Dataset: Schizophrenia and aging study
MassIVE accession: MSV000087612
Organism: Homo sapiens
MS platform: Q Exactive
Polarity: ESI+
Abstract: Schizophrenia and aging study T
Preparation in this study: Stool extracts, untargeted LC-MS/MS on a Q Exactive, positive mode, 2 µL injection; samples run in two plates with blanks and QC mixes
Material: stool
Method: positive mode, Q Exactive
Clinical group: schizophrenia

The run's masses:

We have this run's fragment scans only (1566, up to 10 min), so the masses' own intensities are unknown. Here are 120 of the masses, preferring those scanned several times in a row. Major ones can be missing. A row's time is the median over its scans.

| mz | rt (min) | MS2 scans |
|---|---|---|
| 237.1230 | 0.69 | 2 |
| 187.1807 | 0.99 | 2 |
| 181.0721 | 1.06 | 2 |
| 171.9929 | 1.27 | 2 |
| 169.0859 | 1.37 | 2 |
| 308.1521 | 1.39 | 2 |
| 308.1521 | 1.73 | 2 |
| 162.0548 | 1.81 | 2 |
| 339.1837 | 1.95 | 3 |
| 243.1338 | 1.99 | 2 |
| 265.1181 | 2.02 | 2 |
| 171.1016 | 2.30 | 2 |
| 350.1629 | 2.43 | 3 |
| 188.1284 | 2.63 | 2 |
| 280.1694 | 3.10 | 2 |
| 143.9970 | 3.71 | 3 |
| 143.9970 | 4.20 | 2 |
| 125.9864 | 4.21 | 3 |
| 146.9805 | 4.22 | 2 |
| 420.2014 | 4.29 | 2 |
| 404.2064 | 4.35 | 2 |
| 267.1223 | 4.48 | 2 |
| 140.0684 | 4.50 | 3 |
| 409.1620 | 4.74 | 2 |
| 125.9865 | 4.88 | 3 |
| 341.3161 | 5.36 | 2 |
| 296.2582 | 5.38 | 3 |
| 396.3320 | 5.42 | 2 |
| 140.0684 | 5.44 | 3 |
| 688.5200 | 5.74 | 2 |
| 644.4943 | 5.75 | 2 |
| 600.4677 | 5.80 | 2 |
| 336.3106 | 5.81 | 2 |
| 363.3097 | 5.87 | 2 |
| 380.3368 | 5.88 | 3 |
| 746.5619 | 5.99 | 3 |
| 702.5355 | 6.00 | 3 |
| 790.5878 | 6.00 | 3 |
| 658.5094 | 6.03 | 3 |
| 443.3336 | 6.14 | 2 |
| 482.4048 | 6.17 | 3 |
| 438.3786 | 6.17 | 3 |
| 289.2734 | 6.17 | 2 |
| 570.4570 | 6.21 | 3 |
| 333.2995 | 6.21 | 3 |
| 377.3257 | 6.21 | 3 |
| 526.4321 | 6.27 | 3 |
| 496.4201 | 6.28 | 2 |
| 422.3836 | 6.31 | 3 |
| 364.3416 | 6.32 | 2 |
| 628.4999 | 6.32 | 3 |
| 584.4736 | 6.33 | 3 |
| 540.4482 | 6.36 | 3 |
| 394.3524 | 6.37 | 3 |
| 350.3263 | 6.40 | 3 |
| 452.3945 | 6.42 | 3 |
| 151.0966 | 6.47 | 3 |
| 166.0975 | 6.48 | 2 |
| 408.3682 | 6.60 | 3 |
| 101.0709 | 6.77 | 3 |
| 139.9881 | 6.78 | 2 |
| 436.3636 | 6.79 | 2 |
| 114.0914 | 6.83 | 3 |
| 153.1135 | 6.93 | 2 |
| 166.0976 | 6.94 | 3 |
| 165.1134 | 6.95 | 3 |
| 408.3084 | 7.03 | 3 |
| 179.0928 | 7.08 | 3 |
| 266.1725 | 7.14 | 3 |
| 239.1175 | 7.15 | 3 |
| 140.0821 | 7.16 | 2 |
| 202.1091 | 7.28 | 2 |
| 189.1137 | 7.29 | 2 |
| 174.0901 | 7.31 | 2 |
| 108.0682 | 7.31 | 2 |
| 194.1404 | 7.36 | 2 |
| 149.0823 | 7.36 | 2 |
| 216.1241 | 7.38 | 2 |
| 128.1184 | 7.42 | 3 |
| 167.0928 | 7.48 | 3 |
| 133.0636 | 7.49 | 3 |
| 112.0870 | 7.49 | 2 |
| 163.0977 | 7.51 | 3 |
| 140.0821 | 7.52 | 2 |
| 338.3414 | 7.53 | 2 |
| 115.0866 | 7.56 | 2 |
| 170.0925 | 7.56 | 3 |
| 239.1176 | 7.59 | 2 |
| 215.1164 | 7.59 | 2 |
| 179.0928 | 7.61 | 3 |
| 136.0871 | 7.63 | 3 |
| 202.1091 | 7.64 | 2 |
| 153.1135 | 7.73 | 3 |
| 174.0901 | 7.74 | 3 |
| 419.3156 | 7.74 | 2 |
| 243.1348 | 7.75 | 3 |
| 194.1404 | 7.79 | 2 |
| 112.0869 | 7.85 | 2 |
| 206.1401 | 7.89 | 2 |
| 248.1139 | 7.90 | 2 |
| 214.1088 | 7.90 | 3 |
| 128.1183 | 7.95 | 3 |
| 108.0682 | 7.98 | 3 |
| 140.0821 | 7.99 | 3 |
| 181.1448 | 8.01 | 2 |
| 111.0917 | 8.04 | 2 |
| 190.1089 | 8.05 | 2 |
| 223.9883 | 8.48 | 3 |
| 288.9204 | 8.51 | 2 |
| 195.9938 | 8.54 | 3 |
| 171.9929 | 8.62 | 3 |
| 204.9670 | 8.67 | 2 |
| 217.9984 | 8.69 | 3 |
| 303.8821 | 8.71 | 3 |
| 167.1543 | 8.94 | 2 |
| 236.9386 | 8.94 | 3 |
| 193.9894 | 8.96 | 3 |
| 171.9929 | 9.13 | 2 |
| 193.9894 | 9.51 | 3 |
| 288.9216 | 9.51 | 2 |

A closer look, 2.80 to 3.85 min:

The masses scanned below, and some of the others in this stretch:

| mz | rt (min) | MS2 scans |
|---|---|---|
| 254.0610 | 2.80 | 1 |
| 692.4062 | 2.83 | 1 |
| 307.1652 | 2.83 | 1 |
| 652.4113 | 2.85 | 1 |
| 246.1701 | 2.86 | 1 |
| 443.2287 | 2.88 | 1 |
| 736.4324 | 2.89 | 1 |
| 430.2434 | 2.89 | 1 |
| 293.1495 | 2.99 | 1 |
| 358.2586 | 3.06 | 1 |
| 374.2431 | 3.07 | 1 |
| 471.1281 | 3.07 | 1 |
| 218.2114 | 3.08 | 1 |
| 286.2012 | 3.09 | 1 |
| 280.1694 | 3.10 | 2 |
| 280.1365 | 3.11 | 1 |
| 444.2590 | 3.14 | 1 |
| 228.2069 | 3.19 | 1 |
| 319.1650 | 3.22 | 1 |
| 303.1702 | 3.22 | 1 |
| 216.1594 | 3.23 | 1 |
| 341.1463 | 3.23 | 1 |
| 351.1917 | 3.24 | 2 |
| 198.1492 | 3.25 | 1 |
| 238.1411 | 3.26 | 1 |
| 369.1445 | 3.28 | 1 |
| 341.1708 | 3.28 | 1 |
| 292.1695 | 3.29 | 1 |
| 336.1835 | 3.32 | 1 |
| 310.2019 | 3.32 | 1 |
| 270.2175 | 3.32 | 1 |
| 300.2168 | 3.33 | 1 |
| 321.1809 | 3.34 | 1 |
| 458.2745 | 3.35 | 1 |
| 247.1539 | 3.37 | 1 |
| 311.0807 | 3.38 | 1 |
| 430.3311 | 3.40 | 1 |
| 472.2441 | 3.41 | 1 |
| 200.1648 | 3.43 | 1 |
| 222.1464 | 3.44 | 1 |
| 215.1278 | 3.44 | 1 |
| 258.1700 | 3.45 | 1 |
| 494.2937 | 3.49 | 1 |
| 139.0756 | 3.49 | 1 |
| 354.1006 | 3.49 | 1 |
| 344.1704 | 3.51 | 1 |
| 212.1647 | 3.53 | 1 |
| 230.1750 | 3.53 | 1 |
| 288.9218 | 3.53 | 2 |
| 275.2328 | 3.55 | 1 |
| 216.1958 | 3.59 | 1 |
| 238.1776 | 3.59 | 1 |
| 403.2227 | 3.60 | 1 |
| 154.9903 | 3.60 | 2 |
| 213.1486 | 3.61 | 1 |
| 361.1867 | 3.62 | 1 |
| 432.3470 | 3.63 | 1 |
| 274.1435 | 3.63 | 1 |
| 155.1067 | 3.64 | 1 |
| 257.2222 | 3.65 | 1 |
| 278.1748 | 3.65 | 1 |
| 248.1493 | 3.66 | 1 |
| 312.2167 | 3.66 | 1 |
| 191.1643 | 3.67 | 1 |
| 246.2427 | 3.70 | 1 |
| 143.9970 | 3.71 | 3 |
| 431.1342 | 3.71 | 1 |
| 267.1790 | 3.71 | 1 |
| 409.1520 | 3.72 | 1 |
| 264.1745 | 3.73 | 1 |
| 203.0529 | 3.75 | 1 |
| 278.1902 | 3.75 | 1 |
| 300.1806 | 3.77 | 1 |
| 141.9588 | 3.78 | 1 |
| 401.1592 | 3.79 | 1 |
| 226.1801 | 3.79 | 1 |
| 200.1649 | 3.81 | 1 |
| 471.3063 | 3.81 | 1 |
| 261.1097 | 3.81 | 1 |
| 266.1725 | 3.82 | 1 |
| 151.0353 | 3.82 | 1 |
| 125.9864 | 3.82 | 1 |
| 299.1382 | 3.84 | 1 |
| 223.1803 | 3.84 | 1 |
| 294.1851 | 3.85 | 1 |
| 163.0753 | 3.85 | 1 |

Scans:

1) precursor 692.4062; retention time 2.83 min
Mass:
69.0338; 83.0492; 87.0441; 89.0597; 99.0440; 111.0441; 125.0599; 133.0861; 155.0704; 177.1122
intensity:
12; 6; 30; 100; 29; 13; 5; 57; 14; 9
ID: Ion C30H62NO16+, likely [M+NH4]+ of C30H58O16; structure open.
Annotated peaks: m/z 177.1122 C8H17O4+ | m/z 155.0704 C8H11O3+ | m/z 133.0861 C6H13O3+ | m/z 125.0599 C7H9O2+ | m/z 111.0441 C6H7O2+ | m/z 99.0440 C5H7O2+ | m/z 89.0597 C4H9O2+ | m/z 87.0441 C4H7O2+ | m/z 83.0492 C5H7O+ | m/z 69.0338 C4H5O+

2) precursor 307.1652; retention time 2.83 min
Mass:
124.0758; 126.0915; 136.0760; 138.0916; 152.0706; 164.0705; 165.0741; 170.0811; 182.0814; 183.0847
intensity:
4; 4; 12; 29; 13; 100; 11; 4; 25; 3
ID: Composition C16H23N2O4+; not identified further.
Annotated peaks: m/z 182.0814 C9H12NO3+ | m/z 170.0811 C8H12NO3+ | m/z 164.0705 C9H10NO2+ | m/z 152.0706 C8H10NO2+ | m/z 138.0916 C8H12NO+ | m/z 136.0760 C8H10NO+ | m/z 126.0915 C7H12NO+

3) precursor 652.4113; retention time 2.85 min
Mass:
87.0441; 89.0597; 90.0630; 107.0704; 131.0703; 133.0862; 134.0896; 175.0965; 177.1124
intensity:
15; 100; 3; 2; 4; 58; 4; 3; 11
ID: Formula C28H58O15, ion [M+NH4]+. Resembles HO-PEG14-OH (OCCOCCOCCOCCOCCOCCOCCOCCOCCOCCOCCOCCOCCOCCO) but not peak for peak; possibly an isomer.
Annotated peaks: m/z 177.1124 C8H17O4+ | m/z 175.0965 C8H15O4+ | m/z 133.0862 C6H13O3+ | m/z 131.0703 C6H11O3+ | m/z 89.0597 C4H9O2+ | m/z 87.0441 C4H7O2+

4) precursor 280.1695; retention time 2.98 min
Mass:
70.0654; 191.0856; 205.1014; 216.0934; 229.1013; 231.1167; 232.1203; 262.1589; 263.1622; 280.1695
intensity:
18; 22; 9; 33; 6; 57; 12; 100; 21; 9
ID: [M+H]+ of C19H21NO, probably E-10-Hydroxynortriptyline, CNCCC=C1c2ccccc2CC(O)c2ccccc21.
Structure candidates for C19H21NO [M+H]+, most likely first: E-10-Hydroxynortriptyline, CNCCC=C1c2ccccc2CC(O)c2ccccc21 (0.77) | not listed (0.23)
Annotated peaks: m/z 280.1695 C19H22NO+ (precursor) | m/z 262.1589 C19H20N+ (H2O lost) | m/z 231.1167 C18H15+ | m/z 216.0934 C17H12+• | m/z 205.1014 C16H13+ (C3H9NO lost) | m/z 191.0856 C15H11+ (C4H11NO lost) | m/z 70.0654 C4H8N+

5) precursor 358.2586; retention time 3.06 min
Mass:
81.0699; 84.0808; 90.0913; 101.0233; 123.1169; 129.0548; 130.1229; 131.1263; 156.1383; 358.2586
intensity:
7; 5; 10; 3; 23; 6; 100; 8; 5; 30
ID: Ion C19H36NO5+, likely [M+H]+ of C19H35NO5; structure open. Likely class: Fatty Acyls.
Annotated peaks: m/z 358.2586 C19H36NO5+ (precursor) | m/z 156.1383 C9H18NO+ | m/z 130.1229 C7H16NO+ | m/z 129.0548 C6H9O3+ | m/z 123.1169 C9H15+ | m/z 90.0913 C4H12NO+ | m/z 84.0808 C5H10N+ | m/z 81.0699 C6H9+

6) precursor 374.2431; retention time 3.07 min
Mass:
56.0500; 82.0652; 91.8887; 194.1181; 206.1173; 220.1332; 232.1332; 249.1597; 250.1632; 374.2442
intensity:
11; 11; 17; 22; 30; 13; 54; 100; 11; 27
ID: Ion C21H32N3O3+, likely [M+H]+ of C21H31N3O3; structure open.
Annotated peaks: m/z 374.2442 C21H32N3O3+ (precursor) | m/z 249.1597 C14H21N2O2+ | m/z 232.1332 C14H18NO2+ | m/z 220.1332 C13H18NO2+ | m/z 206.1173 C12H16NO2+ | m/z 194.1181 C11H16NO2+ | m/z 82.0652 C5H8N+ | m/z 56.0500 C3H6N+

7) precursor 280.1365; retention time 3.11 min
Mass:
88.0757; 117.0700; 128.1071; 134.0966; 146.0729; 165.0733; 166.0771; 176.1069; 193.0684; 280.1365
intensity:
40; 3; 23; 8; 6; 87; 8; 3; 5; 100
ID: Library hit: 2-Methyl-4'-(methylthio)-2-morpholinopropiophenone; C15H21NO2S; [M+H]+; CSc1ccc(C(=O)C(C)(C)N2CCOCC2)cc1.
Annotated peaks: m/z 280.1365 C15H22NO2S+ (precursor) | m/z 193.0684 C11H13OS+ from *C(C)(C)C(=O)c1ccc(SC)cc1 | m/z 165.0733 C10H13S+ | m/z 128.1071 C7H14NO+ from *C(C)(C)N1CCOCC1 | m/z 117.0700 C9H9+ | m/z 88.0757 C4H10NO+ from *N1CCOCC1

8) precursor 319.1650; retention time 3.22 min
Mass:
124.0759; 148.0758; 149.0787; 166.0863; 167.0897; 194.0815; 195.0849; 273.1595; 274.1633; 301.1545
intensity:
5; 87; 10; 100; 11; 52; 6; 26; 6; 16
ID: Ion C17H23N2O4+, likely [M+H]+ of C17H22N2O4; structure open.
Annotated peaks: m/z 301.1545 C17H21N2O3+ (H2O lost) | m/z 273.1595 C16H21N2O2+ (CH2O2 lost) | m/z 194.0815 C10H12NO3+ | m/z 166.0863 C9H12NO2+ | m/z 148.0758 C9H10NO+ | m/z 124.0759 C7H10NO+

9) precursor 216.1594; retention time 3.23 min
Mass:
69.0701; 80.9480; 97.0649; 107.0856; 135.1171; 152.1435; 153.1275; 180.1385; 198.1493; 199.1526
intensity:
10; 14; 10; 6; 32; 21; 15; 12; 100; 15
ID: Ion C11H22NO3+, likely [M+H]+ of C11H21NO3; structure open.
Structure candidates for C11H21NO3 [M+H]+, most likely first: 11-amino-11-oxoundecanoic acid, NC(=O)CCCCCCCCCC(=O)O (in silico) (0.19) | 11-amino-2-oxoundecanoic acid, NCCCCCCCCCC(=O)C(=O)O (0.03) | not listed (0.78)
Annotated peaks: m/z 198.1493 C11H20NO2+ (H2O lost) | m/z 180.1385 C11H18NO+ (2 H2O lost) | m/z 153.1275 C10H17O+ (CH5NO2 lost) | m/z 152.1435 C10H18N+ (CH2O2 + H2O lost) | m/z 135.1171 C10H15+ | m/z 107.0856 C8H11+ | m/z 97.0649 C6H9O+ | m/z 69.0701 C5H9+

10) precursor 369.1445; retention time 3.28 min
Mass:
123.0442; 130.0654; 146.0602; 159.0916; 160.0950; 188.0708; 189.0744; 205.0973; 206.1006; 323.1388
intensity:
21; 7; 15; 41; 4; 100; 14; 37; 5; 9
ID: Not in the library, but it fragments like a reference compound (O=C(CCc1ccccc1)NC(Cc1c[nH]c2ccccc12)C(=O)O) offset by +31.9898 = +O2. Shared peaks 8, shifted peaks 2. Likely C20H20N2O5, observed as [M+H]+. The scaffold is a hypothesis.
Annotated peaks: m/z 323.1388 C19H19N2O3+ (CH2O2 lost) | m/z 205.0973 C11H13N2O2+ | m/z 188.0708 C11H10NO2+ | m/z 159.0916 C10H11N2+ | m/z 146.0602 C9H8NO+ | m/z 130.0654 C9H8N+ | m/z 123.0442 C7H7O2+

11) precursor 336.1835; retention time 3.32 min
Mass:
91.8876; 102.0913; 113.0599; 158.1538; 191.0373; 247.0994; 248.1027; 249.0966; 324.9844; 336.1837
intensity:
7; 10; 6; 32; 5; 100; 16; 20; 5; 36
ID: Fragments with one fitting formula: 158.1538 C9H20NO+, 113.0599 C6H9O2+, 102.0913 C5H12NO+. Tentative formulas, best first: C15H30NO5S+ 0.39. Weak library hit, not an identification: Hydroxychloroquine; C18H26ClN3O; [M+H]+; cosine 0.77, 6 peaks.

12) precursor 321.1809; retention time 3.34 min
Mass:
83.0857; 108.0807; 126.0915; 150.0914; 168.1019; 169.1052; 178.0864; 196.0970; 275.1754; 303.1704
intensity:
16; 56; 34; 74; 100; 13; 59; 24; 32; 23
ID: Ion C17H25N2O4+, likely [M+H]+ of C17H24N2O4; structure open.
Annotated peaks: m/z 303.1704 C17H23N2O3+ (H2O lost) | m/z 275.1754 C16H23N2O2+ (CH2O2 lost) | m/z 196.0970 C10H14NO3+ | m/z 178.0864 C10H12NO2+ | m/z 168.1019 C9H14NO2+ | m/z 150.0914 C9H12NO+ | m/z 126.0915 C7H12NO+ | m/z 108.0807 C7H10N+ | m/z 83.0857 C6H11+

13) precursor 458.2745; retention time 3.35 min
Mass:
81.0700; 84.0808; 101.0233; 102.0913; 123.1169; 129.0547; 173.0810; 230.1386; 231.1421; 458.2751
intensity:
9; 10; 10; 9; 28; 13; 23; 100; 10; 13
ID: Ion C23H40NO8+, likely [M+H]+ of C23H39NO8; structure open.
Structure candidates for C23H39NO8 [M+H]+, most likely first: CCOC(=O)CCC(=O)OCCN1C(C)(C)CC(OC(=O)CCC(=O)OCC)CC1(C)C (in silico) (0.22) | not listed (0.78)
Annotated peaks: m/z 458.2751 C23H40NO8+ (precursor) | m/z 230.1386 C11H20NO4+ | m/z 173.0810 C8H13O4+ | m/z 129.0547 C6H9O3+ | m/z 123.1169 C9H15+ | m/z 102.0913 C5H12NO+ | m/z 101.0233 C4H5O3+ | m/z 84.0808 C5H10N+ | m/z 81.0700 C6H9+

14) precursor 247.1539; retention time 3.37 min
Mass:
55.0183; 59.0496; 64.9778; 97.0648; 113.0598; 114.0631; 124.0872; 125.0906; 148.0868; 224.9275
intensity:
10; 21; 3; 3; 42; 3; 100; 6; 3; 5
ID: Composition C12H23O5+; not identified further. This ion alone may not settle the call.

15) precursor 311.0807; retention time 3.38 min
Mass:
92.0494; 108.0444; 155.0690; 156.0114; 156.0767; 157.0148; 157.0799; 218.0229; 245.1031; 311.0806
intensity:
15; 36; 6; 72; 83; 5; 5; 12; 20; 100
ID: Sulfadimethoxine, C12H14N4O4S, [M+H]+, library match (level 2). SMILES COc1cc(NS(=O)(=O)c2ccc(N)cc2)nc(OC)n1 The isomer Sulfadoxine (COc1ncnc(NS(=O)(=O)c2ccc(N)cc2)c1OC) fits about as well.
Annotated peaks: m/z 311.0806 C12H15N4O4S+ (precursor) | m/z 245.1031 C12H13N4O2+ (H2O2S lost) | m/z 218.0229 C6H8N3O4S+ (C6H7N lost) | m/z 156.0767 C6H10N3O2+ | m/z 156.0114 C6H6NO2S+ | m/z 108.0444 C6H6NO+ | m/z 92.0494 C6H6N+

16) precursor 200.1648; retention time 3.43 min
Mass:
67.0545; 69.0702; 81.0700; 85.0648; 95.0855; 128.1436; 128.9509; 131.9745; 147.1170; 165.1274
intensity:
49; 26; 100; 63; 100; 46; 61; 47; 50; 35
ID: Composition C11H22NO2+; not identified further.
Annotated peaks: m/z 165.1274 C11H17O+ (H2O + NH3 lost) | m/z 147.1170 C11H15+ (2 H2O + NH3 lost) | m/z 95.0855 C7H11+ | m/z 85.0648 C5H9O+ | m/z 81.0700 C6H9+ | m/z 69.0702 C5H9+ | m/z 67.0545 C5H7+

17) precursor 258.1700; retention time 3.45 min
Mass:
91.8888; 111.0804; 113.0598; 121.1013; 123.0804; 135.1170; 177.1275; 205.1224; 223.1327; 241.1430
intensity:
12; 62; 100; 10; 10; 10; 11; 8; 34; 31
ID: Composition C13H24NO4+; not identified further.
Annotated peaks: m/z 241.1430 C13H21O4+ (NH3 lost) | m/z 223.1327 C13H19O3+ (H2O + NH3 lost) | m/z 205.1224 C13H17O2+ (2 H2O + NH3 lost) | m/z 177.1275 C12H17O+ | m/z 135.1170 C10H15+ | m/z 123.0804 C8H11O+ | m/z 121.1013 C9H13+ | m/z 113.0598 C6H9O2+ | m/z 111.0804 C7H11O+

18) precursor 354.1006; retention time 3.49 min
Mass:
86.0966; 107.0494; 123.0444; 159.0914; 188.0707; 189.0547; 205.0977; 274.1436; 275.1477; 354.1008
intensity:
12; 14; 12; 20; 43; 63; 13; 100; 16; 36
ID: Ion formula probably C16H20NO6S+.
Annotated peaks: m/z 354.1008 C16H20NO6S+ (precursor) | m/z 274.1436 C16H20NO3+ (SO3 lost) | m/z 189.0547 C11H9O3+ | m/z 188.0707 C11H10NO2+ | m/z 123.0444 C7H7O2+ | m/z 107.0494 C7H7O+ | m/z 86.0966 C5H12N+

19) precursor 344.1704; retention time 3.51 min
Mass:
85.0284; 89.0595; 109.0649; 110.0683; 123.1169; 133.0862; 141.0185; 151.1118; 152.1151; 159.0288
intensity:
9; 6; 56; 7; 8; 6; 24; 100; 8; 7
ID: Ion C16H26NO7+, likely [M+NH4]+ of C16H22O7; structure open.
Structure candidates for C16H22O7 [M+NH4]+, most likely first: Cc1ccc(C(C)C)c(OC2OC(C(=O)O)C(O)C(O)C2O)c1 (0.15) | not listed (0.85)
Annotated peaks: m/z 159.0288 C6H7O5+ | m/z 151.1118 C10H15O+ | m/z 141.0185 C6H5O4+ | m/z 133.0862 C6H13O3+ | m/z 123.1169 C9H15+ | m/z 109.0649 C7H9O+ | m/z 89.0595 C4H9O2+ | m/z 85.0284 C4H5O2+

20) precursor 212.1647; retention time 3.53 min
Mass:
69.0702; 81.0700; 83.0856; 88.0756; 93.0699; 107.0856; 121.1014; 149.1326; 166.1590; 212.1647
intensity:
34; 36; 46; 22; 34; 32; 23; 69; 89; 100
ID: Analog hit: Dodecanedioic acid | O=C(O)CCCCCCCCCCC(=O)O | [M+H-H2O]+ | delta -0.9840 | +HN -O. 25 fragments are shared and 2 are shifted. Ion formula C12H22NO2+. The scaffold is a hypothesis.
Annotated peaks: m/z 212.1647 C12H22NO2+ (precursor) | m/z 166.1590 C11H20N+ (CH2O2 lost) | m/z 149.1326 C11H17+ (CH5NO2 lost) | m/z 121.1014 C9H13+ (C3H9NO2 lost) | m/z 107.0856 C8H11+ | m/z 93.0699 C7H9+ | m/z 88.0756 C4H10NO+ | m/z 83.0856 C6H11+ | m/z 81.0700 C6H9+ | m/z 69.0702 C5H9+

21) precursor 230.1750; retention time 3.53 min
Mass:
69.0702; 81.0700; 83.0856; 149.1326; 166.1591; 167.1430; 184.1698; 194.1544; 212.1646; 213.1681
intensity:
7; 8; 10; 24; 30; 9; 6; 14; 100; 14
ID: Ion C12H24NO3+, likely [M+H]+ of C12H23NO3; structure open. Likely class: Fatty Acyls.
Structure candidates for C12H23NO3 [M+H]+, most likely first: 12-amino-12-oxododecanoic acid, NC(=O)CCCCCCCCCCC(=O)O (in silico) (0.21) | not listed (0.79)
Annotated peaks: m/z 212.1646 C12H22NO2+ (H2O lost) | m/z 194.1544 C12H20NO+ (2 H2O lost) | m/z 184.1698 C11H22NO+ (CH2O2 lost) | m/z 167.1430 C11H19O+ (CH5NO2 lost) | m/z 166.1591 C11H20N+ (CH2O2 + H2O lost) | m/z 149.1326 C11H17+ | m/z 83.0856 C6H11+ | m/z 81.0700 C6H9+ | m/z 69.0702 C5H9+

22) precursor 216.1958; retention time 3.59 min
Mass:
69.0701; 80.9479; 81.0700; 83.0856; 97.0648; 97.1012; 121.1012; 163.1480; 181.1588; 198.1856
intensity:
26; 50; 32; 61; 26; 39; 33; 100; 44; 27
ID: Composition C12H26NO2+; not identified further.
Structure candidates for C12H25NO2 [M+H]+, most likely first: 12-hydroxydodecanamide, NC(=O)CCCCCCCCCCCO (0.15) | 3-hydroxydodecanamide, CCCCCCCCCC(O)CC(N)=O (0.07) | not listed (0.78)
Annotated peaks: m/z 198.1856 C12H24NO+ (H2O lost) | m/z 181.1588 C12H21O+ (H2O + NH3 lost) | m/z 163.1480 C12H19+ (2 H2O + NH3 lost) | m/z 121.1012 C9H13+ | m/z 97.1012 C7H13+ | m/z 97.0648 C6H9O+ | m/z 83.0856 C6H11+ | m/z 81.0700 C6H9+ | m/z 69.0701 C5H9+

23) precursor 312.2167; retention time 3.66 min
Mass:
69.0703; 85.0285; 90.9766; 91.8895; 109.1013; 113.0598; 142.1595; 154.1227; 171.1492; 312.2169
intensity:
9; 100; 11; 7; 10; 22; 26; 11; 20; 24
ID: Lipid: CAR 10:2 (C17H29NO4, [M+H]+).
Annotated peaks: m/z 312.2169 C17H30NO4+ (precursor) | m/z 154.1227 C9H16NO+ | m/z 142.1595 C9H20N+ | m/z 113.0598 C6H9O2+ | m/z 109.1013 C8H13+ | m/z 85.0285 C4H5O2+ | m/z 69.0703 C5H9+

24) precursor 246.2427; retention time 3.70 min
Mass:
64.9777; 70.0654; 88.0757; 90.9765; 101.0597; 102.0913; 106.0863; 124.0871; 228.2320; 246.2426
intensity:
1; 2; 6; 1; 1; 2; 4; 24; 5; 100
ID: Composition C14H32NO2+; not identified further.

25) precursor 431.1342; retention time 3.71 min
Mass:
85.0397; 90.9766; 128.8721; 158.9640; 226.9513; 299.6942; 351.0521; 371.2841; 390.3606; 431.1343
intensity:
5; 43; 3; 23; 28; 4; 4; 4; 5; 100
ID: Composition C20H25ClN2NaO5+; not identified further. This ion alone may not settle the call.

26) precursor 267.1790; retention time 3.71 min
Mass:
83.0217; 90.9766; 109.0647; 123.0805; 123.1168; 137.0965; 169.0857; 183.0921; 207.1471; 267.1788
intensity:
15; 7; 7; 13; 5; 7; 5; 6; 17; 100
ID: Fragments with one fitting formula: 137.0965 C9H13O+, 123.1168 C9H15+, 123.0805 C8H11O+, 109.0647 C7H9O+. No confident formula. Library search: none.

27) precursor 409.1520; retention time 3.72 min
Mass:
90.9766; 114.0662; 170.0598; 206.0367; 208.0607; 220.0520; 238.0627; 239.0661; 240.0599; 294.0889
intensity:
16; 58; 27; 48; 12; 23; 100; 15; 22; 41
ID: [M+H]+ of C20H25ClN2O5: amlodipine, CCOC(=O)C1=C(COCCN)NC(C)=C(C(=O)OC)C1c1ccccc1Cl.
Structure candidates for C20H25ClN2O5 [M+H]+, most likely first: amlodipine, CCOC(=O)C1=C(COCCN)NC(C)=C(C(=O)OC)C1c1ccccc1Cl (0.95) | not listed (0.05)
Annotated peaks: m/z 294.0889 C15H17ClNO3+ | m/z 238.0627 C12H13ClNO2+ | m/z 220.0520 C12H11ClNO+ | m/z 208.0607 C10H10NO4+ | m/z 206.0367 C11H9ClNO+ | m/z 170.0598 C11H8NO+

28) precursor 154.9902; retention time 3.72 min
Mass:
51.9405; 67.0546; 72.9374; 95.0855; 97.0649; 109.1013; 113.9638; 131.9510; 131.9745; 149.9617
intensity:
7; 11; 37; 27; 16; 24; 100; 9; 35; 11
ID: Probably not a sample metabolite as such: iron adduct ion, FeC4H7N2O+.

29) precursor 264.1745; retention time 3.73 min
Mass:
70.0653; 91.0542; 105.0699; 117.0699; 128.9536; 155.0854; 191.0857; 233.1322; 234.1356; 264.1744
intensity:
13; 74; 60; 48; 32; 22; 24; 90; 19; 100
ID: [M+H]+ of C19H21N, probably Nortriptyline, CNCCC=C1c2ccccc2CCc2ccccc21. Likely class: Dibenzocycloheptenes.
Structure candidates for C19H21N [M+H]+, most likely first: Nortriptyline, CNCCC=C1c2ccccc2CCc2ccccc21 (0.73) | not listed (0.27)
Annotated peaks: m/z 264.1744 C19H22N+ (precursor) | m/z 233.1322 C18H17+ (CH5N lost) | m/z 191.0857 C15H11+ (C4H11N lost) | m/z 155.0854 C12H11+ | m/z 117.0699 C9H9+ | m/z 105.0699 C8H9+ | m/z 91.0542 C7H7+ benzyl/tropylium | m/z 70.0653 C4H8N+

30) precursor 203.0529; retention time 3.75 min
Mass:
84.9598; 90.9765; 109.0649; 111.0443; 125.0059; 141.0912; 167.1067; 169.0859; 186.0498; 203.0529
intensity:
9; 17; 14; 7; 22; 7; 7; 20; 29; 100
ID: Composition C12H11OS+; not identified further. A better scan would help confirm this.

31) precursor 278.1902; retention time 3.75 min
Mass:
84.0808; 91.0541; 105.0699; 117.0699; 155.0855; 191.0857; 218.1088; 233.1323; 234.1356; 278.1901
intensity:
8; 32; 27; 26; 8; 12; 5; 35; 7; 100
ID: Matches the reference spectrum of Amitriptyline. Formula C20H23N, ion [M+H]+, structure CN(C)CCC=C1c2ccccc2CCc2ccccc21.
Annotated peaks: m/z 278.1901 C20H24N+ (precursor) | m/z 233.1323 C18H17+ (C2H7N lost) | m/z 218.1088 C17H14+• | m/z 191.0857 C15H11+ (C5H13N lost) | m/z 155.0855 C12H11+ | m/z 117.0699 C9H9+ | m/z 105.0699 C8H9+ | m/z 91.0541 C7H7+ benzyl/tropylium | m/z 84.0808 C5H10N+

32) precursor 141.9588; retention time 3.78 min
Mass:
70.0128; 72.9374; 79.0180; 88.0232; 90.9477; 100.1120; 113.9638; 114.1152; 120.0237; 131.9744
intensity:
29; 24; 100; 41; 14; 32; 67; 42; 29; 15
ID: Probably not a sample metabolite as such: iron adduct ion, FeC3H4NO2+. A better scan would help confirm this.

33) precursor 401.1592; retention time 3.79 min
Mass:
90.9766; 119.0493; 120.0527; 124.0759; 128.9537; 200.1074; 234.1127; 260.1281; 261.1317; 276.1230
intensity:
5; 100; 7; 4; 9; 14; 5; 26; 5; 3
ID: Ion C22H25O7+, likely [M+H]+ of C22H24O7; structure open. Likely class: Benzene and substituted derivatives. A better scan would help confirm this.
Annotated peaks: m/z 119.0493 C8H7O+

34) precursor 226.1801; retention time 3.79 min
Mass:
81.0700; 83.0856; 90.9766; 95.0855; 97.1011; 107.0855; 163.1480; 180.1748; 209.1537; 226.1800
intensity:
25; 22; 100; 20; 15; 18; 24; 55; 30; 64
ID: Ion formula probably C13H24NO2+.
Annotated peaks: m/z 226.1800 C13H24NO2+ (precursor) | m/z 209.1537 C13H21O2+ (NH3 lost) | m/z 180.1748 C12H22N+ (CH2O2 lost) | m/z 163.1480 C12H19+ (CH5NO2 lost) | m/z 107.0855 C8H11+ | m/z 97.1011 C7H13+ | m/z 95.0855 C7H11+ | m/z 83.0856 C6H11+ | m/z 81.0700 C6H9+

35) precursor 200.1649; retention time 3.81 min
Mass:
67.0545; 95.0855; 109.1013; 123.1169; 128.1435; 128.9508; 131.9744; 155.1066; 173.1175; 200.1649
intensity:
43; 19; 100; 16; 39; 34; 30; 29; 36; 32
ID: Ion formula probably C11H22NO2+. The call may need more than this one scan.
Annotated peaks: m/z 200.1649 C11H22NO2+ (precursor) | m/z 155.1066 C9H15O2+ (C2H7N lost) | m/z 123.1169 C9H15+ (C2H7NO2 lost) | m/z 109.1013 C8H13+ (C3H9NO2 lost) | m/z 95.0855 C7H11+ | m/z 67.0545 C5H7+

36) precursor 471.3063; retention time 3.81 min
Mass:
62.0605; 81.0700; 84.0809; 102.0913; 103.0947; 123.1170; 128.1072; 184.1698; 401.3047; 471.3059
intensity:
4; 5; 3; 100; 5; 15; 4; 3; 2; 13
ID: Ion formula probably C24H43N2O7+.
Annotated peaks: m/z 471.3059 C24H43N2O7+ (precursor) | m/z 123.1170 C9H15+ | m/z 102.0913 C5H12NO+ | m/z 81.0700 C6H9+

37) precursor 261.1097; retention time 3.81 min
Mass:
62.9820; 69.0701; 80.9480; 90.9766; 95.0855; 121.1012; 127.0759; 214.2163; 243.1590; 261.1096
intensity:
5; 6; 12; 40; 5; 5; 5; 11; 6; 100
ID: Composition C13H18NaO4+; not identified further. This ion alone may not settle the call.

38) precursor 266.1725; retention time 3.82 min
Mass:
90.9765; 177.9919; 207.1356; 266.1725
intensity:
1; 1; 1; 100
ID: Ion formula probably C13H25NNaO3+. A better scan would help confirm this.

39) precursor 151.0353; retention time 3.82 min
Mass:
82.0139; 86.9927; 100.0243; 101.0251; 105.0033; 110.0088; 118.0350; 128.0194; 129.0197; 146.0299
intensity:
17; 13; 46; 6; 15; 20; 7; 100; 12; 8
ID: Probably not a sample metabolite as such: magnesium adduct ion, MgC5H7N2O2+.

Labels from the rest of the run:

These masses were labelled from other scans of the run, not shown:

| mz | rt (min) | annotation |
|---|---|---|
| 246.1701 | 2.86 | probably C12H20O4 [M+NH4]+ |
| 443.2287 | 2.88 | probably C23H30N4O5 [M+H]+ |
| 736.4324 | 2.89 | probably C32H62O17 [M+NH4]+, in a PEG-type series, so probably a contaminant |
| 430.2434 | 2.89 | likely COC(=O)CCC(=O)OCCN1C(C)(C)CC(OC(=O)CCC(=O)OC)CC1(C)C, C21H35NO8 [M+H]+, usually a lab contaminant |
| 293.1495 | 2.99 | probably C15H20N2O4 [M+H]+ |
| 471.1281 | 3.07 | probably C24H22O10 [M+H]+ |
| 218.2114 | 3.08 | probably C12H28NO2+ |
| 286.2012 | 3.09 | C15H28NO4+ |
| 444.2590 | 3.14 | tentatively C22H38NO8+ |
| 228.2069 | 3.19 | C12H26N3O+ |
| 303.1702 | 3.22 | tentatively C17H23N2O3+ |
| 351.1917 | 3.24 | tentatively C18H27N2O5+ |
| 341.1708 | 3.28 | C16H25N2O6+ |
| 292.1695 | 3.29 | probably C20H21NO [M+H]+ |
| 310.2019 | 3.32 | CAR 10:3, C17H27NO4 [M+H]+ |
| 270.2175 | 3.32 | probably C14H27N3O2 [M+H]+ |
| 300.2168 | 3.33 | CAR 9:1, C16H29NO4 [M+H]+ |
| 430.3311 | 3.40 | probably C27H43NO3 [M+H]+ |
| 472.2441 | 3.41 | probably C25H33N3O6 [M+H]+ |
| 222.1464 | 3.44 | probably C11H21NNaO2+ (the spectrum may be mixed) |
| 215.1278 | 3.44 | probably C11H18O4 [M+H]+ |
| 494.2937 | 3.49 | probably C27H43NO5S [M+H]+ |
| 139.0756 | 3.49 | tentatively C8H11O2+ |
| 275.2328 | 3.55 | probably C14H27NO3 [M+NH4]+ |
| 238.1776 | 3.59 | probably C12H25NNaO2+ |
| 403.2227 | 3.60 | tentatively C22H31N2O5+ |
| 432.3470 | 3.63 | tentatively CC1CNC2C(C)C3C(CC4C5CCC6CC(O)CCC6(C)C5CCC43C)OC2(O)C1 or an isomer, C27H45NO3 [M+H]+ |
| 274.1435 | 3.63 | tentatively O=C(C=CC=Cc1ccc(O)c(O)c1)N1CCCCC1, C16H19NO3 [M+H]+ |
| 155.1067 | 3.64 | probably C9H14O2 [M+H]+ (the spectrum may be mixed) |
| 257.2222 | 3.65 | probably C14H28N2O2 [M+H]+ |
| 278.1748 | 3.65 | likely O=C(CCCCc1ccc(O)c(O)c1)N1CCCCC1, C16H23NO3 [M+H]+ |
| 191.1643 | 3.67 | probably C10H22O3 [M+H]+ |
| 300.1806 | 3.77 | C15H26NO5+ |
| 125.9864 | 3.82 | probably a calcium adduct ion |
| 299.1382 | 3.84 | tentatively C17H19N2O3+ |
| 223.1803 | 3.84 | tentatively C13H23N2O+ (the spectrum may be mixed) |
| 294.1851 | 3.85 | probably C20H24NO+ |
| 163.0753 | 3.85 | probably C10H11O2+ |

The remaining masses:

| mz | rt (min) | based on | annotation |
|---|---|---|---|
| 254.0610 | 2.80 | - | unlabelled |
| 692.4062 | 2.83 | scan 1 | probably C30H58O16 [M+NH4]+, in a PEG-type series, so probably a contaminant |
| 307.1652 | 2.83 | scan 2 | C16H23N2O4+ |
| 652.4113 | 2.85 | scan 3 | tentatively HO-PEG14-OH or an isomer, C28H58O15 [M+NH4]+, usually a lab contaminant |
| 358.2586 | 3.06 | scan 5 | probably C19H35NO5 [M+H]+ |
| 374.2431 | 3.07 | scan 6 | probably C21H31N3O3 [M+H]+ |
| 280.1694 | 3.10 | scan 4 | likely E-10-Hydroxynortriptyline, C19H21NO [M+H]+ |
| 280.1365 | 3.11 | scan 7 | putatively 2-Methyl-4'-(methylthio)-2-morpholinopropiophenone, C15H21NO2S [M+H]+, usually a lab contaminant |
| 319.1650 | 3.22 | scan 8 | probably C17H22N2O4 [M+H]+ |
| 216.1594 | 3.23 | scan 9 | probably C11H21NO3 [M+H]+ |
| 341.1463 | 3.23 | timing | probably [M+Na]+ of the molecule that gives 319.1650 (C17H22N2O4) |
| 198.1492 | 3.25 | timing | probably [M+H-H2O]+ of the molecule that gives 216.1594 (C11H21NO3) |
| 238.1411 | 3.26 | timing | probably [M+Na]+ of the molecule that gives 216.1594 (C11H21NO3) |
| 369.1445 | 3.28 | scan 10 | probably C20H20N2O5 [M+H]+ |
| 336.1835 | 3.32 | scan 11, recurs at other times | unlabelled (perhaps background, or a peak's tail) |
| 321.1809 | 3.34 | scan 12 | probably C17H24N2O4 [M+H]+ |
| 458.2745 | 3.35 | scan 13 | probably C23H39NO8 [M+H]+ |
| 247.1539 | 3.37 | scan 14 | probably C12H23O5+ |
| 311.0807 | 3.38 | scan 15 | putatively Sulfadimethoxine or an isomer, C12H14N4O4S [M+H]+, often an added standard |
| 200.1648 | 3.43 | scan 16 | C11H22NO2+ |
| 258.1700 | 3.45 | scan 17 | C13H24NO4+ |
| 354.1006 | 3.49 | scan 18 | tentatively C16H20NO6S+ |
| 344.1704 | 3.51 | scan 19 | probably C16H22O7 [M+NH4]+ |
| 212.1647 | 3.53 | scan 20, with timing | probably [M+H-H2O]+ of the molecule that gives 230.1750 (C12H23NO3) |
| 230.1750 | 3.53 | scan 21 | probably C12H23NO3 [M+H]+ |
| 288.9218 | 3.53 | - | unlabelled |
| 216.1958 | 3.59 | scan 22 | C12H26NO2+ |
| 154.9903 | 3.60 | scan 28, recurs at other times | probably an iron adduct ion (perhaps background, or a peak's tail) |
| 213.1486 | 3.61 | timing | probably [M+H-NH3]+ of the molecule that gives 230.1750 (C12H23NO3) |
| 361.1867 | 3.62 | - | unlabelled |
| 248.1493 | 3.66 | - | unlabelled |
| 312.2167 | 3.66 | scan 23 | CAR 10:2, C17H29NO4 [M+H]+ |
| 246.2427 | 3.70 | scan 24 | probably C14H32NO2+ |
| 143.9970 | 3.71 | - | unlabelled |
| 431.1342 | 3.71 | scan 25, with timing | probably [M+Na]+ of the molecule that gives 409.1520 (amlodipine) |
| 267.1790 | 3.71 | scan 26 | unlabelled |
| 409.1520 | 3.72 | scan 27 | amlodipine, C20H25ClN2O5 [M+H]+ |
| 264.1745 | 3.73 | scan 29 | likely Nortriptyline, C19H21N [M+H]+ |
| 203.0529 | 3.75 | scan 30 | probably C12H11OS+ |
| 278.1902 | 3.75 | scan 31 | putatively Amitriptyline, C20H23N [M+H]+ |
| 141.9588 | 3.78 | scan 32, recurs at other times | probably an iron adduct ion (perhaps background, or a peak's tail) |
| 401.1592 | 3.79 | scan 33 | probably C22H24O7 [M+H]+ |
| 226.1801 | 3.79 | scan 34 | tentatively C13H24NO2+ |
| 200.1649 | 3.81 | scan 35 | tentatively C11H22NO2+ |
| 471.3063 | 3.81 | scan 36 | tentatively C24H43N2O7+ |
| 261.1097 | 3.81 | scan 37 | probably C13H18NaO4+ |
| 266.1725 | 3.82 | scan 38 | tentatively C13H25NNaO3+ |
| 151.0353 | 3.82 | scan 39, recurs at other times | probably a magnesium adduct ion (perhaps background, or a peak's tail) |

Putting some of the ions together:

- At 3.22 min, 2 masses probably come from one molecule, C17H22N2O4: 319.1650 [M+H]+ and 341.1463 [M+Na]+.
- At 3.23 min, 3 masses probably come from one molecule, C11H21NO3: 216.1594 [M+H]+, 238.1411 [M+Na]+ and 198.1492 [M+H-H2O]+.
- At 3.53 min, 3 masses probably come from one molecule, C12H23NO3: 230.1750 [M+H]+, 212.1647 [M+H-H2O]+ and 213.1486 [M+H-NH3]+.
- At 3.72 min, 2 masses probably come from one molecule, amlodipine (C20H25ClN2O5): 409.1520 [M+H]+ and 431.1342 [M+Na]+.